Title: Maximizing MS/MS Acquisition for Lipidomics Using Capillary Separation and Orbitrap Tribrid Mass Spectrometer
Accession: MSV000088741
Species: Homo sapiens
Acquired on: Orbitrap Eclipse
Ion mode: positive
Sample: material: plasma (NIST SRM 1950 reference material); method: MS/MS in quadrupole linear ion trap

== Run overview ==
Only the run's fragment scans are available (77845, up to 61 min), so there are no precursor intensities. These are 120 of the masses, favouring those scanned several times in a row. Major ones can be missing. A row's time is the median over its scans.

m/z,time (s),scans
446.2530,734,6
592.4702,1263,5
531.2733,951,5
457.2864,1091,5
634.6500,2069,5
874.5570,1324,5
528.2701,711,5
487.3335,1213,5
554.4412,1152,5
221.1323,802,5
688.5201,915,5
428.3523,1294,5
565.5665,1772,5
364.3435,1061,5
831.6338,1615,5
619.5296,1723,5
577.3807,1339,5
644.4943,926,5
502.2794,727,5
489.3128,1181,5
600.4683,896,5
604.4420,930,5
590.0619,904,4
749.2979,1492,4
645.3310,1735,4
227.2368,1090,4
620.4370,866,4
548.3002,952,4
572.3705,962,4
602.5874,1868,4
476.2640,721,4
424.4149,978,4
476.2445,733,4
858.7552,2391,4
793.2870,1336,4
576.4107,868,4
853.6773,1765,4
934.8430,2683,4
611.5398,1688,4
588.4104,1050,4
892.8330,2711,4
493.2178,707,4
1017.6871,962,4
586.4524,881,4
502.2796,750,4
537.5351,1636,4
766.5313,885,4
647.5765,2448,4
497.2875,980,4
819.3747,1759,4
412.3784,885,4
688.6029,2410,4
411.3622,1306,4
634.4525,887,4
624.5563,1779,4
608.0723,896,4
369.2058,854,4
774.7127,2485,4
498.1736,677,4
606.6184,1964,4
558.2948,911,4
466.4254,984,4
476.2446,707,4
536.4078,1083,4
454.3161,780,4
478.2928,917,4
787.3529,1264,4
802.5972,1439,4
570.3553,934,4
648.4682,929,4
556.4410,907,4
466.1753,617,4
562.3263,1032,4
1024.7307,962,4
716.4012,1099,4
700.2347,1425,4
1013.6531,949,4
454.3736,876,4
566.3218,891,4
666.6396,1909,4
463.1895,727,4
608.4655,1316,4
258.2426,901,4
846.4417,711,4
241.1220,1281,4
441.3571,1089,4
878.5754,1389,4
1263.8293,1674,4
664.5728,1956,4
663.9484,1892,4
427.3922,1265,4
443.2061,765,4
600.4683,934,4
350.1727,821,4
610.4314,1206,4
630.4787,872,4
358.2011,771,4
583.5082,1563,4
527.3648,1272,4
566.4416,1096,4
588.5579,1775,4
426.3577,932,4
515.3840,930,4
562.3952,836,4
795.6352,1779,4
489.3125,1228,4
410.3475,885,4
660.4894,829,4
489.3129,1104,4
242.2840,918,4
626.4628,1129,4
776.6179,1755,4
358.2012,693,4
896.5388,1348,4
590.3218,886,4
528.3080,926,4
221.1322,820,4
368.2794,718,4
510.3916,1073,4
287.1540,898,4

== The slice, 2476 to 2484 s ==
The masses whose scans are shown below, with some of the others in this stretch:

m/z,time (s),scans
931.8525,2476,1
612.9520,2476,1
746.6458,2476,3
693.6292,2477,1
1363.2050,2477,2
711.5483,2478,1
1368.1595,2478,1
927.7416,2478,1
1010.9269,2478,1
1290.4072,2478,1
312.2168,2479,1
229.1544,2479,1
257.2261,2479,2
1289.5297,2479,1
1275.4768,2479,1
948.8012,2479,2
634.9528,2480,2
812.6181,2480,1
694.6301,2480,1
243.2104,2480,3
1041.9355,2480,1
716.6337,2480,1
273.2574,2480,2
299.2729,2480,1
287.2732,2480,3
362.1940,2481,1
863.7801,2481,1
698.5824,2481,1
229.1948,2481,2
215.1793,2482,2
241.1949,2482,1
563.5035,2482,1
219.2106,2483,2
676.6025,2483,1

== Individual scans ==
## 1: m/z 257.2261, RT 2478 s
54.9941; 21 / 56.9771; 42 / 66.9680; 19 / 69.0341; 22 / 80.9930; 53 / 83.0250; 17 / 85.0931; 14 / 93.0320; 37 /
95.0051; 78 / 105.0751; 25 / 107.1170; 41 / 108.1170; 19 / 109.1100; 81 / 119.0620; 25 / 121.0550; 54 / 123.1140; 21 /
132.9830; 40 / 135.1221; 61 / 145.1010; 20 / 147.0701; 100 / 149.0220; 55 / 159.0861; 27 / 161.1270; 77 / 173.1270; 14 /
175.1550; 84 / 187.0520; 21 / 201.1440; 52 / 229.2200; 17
The ion is C19H29+. A better scan would help confirm this. Some main peaks are unassigned, so the spectrum may be mixed.

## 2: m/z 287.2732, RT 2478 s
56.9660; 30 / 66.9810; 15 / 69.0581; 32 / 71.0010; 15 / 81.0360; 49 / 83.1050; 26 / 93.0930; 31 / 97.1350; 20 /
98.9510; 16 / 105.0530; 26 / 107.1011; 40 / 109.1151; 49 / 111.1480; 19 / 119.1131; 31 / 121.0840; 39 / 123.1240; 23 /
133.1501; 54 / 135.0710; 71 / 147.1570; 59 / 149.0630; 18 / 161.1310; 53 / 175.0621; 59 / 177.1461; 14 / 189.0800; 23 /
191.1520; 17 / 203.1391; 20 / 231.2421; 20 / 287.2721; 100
The ion is C21H35+. A better scan would help confirm this. Some main peaks are unassigned, so the spectrum may be mixed.

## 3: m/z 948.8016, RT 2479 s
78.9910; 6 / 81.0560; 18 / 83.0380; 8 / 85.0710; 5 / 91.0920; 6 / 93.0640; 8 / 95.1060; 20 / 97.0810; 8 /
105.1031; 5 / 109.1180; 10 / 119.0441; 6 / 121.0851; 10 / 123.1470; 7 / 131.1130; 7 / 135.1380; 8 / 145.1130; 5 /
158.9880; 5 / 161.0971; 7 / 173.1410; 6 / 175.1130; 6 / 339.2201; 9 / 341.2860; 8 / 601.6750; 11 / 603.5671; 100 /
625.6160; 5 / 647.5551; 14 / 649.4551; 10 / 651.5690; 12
Best ion formula, uncertain: C61H106NO6+.
Annotated peaks: 651.5690 C44H75O3+; 603.5671 C40H75O3+; 121.0851 C5H13O3+

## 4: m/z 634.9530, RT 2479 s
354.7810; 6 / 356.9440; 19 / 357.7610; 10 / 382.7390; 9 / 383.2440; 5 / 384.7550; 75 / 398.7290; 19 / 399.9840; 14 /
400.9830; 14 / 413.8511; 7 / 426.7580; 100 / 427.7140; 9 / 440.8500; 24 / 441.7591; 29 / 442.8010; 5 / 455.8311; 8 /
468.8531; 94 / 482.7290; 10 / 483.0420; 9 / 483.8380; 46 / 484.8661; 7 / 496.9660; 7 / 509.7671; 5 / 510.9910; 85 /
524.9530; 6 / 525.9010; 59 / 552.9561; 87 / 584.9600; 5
Reads as inorganic or metal-containing ion. Confidence 0.65.

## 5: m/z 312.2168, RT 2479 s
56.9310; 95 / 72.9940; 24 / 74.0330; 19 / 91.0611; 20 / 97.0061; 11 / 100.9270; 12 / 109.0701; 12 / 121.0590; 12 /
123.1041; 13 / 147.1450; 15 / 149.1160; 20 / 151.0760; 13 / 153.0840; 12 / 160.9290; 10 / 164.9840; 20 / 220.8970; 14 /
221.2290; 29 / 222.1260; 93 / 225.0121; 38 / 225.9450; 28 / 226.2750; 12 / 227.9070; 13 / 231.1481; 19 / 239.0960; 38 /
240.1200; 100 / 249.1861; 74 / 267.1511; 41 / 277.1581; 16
Best ion formula, uncertain: C17H30NO4+. Some main peaks are unassigned, so the spectrum may be mixed.

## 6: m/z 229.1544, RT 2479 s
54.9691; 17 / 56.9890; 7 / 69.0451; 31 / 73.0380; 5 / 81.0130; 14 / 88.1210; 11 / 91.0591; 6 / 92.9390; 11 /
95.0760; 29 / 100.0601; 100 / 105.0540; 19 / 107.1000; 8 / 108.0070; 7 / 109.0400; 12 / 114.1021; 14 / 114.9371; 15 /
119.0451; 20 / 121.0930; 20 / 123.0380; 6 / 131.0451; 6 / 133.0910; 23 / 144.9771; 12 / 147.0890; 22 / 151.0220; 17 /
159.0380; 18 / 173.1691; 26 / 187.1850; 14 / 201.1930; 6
Best ion formula, uncertain: C11H21N2O3+. A better scan would help confirm this.

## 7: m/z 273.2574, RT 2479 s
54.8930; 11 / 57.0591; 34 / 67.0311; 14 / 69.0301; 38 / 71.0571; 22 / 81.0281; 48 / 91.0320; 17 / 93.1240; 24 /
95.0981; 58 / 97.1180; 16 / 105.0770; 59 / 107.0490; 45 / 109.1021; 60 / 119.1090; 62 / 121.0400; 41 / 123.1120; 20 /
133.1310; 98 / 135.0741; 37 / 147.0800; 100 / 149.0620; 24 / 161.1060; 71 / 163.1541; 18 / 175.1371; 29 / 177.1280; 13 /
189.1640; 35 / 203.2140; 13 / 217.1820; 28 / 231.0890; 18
The ion is C20H33+. A better scan would help confirm this. Some main peaks are unassigned, so the spectrum may be mixed.

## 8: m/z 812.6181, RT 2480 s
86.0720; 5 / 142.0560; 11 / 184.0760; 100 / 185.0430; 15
Likely formula C46H86NO8P ([M+H]+, ion C46H87NO8P+). Confidence 0.75.
Annotated peaks: 185.0430 C8H9O5+; 184.0760 C12H10NO+

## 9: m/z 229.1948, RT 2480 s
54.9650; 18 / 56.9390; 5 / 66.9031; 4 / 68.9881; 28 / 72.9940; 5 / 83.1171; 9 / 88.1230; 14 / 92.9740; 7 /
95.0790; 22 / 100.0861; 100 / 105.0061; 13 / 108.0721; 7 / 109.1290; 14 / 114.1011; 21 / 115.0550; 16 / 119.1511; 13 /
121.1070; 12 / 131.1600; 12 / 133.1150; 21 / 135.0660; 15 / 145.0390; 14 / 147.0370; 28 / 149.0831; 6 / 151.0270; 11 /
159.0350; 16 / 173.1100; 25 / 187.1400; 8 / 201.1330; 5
Unassigned.

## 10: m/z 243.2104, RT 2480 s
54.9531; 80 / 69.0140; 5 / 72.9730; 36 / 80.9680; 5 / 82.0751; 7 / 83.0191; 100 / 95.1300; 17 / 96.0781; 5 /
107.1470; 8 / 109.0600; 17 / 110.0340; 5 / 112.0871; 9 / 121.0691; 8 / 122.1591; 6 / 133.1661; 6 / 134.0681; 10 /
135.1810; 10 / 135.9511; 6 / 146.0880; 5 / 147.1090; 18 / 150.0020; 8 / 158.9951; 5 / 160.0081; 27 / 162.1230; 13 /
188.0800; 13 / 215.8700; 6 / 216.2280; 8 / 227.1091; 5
No confident match or formula.

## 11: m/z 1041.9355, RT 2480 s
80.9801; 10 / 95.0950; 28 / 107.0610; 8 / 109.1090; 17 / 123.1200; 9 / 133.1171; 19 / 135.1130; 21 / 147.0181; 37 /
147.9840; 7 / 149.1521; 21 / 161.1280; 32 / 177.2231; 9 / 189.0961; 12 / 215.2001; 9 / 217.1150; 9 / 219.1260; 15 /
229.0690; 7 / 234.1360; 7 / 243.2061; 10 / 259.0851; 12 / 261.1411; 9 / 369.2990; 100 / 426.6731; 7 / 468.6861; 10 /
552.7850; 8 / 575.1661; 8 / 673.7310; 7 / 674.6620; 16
No confident match or formula.

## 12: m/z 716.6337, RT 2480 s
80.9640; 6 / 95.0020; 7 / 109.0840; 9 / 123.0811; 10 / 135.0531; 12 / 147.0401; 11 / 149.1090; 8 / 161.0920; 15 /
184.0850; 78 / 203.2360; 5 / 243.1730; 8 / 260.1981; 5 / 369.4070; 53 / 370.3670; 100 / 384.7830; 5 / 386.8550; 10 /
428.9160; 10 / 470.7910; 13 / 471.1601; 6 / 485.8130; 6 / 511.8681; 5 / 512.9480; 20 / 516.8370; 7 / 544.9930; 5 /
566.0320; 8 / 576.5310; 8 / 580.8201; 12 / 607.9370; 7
Best ion formula, uncertain: C49H82NO2+. A better scan would help confirm this. Some main peaks are unassigned, so the spectrum may be mixed.

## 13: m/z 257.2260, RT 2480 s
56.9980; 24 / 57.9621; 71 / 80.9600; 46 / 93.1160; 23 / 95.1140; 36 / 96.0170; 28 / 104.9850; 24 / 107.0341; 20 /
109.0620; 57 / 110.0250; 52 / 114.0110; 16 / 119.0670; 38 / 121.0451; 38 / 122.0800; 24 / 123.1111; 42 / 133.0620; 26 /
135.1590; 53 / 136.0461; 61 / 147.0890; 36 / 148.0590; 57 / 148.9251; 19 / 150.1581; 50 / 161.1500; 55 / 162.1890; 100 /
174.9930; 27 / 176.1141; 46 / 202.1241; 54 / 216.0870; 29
The ion is C19H29+. A better scan would help confirm this. Some main peaks are unassigned, so the spectrum may be mixed.

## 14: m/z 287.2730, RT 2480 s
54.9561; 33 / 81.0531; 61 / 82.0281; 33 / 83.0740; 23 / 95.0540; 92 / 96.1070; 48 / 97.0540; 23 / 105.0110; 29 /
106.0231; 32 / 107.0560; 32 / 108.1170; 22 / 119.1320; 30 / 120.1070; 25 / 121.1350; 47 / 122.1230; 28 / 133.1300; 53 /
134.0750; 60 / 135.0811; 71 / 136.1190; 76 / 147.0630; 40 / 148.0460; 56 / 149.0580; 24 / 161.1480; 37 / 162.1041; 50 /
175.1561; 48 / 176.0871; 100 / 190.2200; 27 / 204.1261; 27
The ion is C21H35+. A better scan would help confirm this. Some main peaks are unassigned, so the spectrum may be mixed.

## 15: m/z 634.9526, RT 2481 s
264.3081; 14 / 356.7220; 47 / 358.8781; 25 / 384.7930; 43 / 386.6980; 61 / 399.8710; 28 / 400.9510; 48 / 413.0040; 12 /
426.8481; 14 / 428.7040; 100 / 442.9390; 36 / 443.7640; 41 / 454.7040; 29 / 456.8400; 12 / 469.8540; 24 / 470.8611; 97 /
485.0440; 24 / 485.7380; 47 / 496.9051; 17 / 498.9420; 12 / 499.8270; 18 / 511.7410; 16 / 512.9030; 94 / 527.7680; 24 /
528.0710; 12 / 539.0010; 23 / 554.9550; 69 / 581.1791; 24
Reads as inorganic or metal-containing ion. Confidence 0.65.

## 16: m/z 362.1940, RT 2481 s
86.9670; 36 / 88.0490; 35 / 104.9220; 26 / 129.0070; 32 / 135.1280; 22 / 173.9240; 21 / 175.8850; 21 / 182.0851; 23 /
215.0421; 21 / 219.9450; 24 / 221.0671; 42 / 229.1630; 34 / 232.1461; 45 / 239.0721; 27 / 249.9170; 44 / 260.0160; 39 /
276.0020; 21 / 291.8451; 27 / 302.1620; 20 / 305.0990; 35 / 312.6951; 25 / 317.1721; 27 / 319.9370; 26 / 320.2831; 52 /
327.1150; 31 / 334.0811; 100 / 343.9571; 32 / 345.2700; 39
Mass differences fit CH3NO to 317.1721.

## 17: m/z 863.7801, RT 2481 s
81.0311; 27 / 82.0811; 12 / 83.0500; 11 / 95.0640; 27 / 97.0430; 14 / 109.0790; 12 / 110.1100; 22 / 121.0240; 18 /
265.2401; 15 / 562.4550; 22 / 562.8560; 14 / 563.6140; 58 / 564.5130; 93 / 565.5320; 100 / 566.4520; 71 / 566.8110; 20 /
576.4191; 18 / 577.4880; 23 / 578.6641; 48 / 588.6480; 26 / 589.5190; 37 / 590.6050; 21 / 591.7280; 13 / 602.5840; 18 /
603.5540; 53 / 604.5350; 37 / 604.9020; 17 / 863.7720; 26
Best ion formula, uncertain: C53H103N2O6+. Another ion of the same compound would help confirm this.

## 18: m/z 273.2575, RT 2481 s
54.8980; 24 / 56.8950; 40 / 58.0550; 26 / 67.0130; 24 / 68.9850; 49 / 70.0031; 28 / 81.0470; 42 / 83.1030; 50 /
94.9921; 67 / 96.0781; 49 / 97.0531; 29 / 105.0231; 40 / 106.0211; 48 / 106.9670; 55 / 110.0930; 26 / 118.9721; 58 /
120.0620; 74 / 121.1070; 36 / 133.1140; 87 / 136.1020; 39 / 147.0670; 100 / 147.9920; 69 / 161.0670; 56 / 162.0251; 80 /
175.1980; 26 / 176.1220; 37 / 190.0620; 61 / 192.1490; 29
The ion is C20H33+. A better scan would help confirm this. Some main peaks are unassigned, so the spectrum may be mixed.

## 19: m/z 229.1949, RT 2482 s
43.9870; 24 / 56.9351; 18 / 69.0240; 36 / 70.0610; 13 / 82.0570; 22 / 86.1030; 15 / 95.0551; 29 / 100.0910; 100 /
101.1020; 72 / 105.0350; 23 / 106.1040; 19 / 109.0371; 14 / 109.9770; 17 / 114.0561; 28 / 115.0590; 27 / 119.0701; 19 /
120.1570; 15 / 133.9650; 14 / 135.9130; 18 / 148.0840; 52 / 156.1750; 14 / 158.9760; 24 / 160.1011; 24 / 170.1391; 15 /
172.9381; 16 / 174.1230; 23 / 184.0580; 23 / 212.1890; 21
No confident match or formula.

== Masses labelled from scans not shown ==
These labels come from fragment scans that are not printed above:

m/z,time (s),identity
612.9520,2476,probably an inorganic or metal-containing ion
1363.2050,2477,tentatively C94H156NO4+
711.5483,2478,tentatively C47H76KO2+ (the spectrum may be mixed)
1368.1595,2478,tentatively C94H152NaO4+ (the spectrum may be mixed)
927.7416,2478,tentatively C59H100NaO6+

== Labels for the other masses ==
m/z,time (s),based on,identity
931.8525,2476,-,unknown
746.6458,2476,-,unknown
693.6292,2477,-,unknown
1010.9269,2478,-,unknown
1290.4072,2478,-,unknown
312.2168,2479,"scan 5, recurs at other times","tentatively C17H30NO4+ (the spectrum may be mixed) (perhaps background, or a peak's tail)"
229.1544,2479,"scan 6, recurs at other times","tentatively C11H21N2O3+ (perhaps background, or a peak's tail)"
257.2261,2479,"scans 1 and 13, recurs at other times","probably C19H29+ (the spectrum may be mixed) (perhaps background, or a peak's tail)"
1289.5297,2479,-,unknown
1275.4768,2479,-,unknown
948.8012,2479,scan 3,tentatively C61H106NO6+
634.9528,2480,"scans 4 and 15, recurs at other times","probably an inorganic or metal-containing ion (perhaps background, or a peak's tail)"
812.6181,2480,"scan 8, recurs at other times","probably C46H86NO8P [M+H]+ (perhaps background, or a peak's tail)"
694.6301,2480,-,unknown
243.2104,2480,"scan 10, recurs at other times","unknown (perhaps background, or a peak's tail)"
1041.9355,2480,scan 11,unknown
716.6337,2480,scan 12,tentatively C49H82NO2+ (the spectrum may be mixed)
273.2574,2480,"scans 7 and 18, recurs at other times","probably C20H33+ (the spectrum may be mixed) (perhaps background, or a peak's tail)"
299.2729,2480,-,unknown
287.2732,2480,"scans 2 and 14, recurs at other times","probably C21H35+ (the spectrum may be mixed) (perhaps background, or a peak's tail)"
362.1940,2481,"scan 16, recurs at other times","unknown (perhaps background, or a peak's tail)"
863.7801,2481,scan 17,tentatively C53H103N2O6+
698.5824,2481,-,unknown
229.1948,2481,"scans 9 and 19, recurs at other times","unknown (perhaps background, or a peak's tail)"
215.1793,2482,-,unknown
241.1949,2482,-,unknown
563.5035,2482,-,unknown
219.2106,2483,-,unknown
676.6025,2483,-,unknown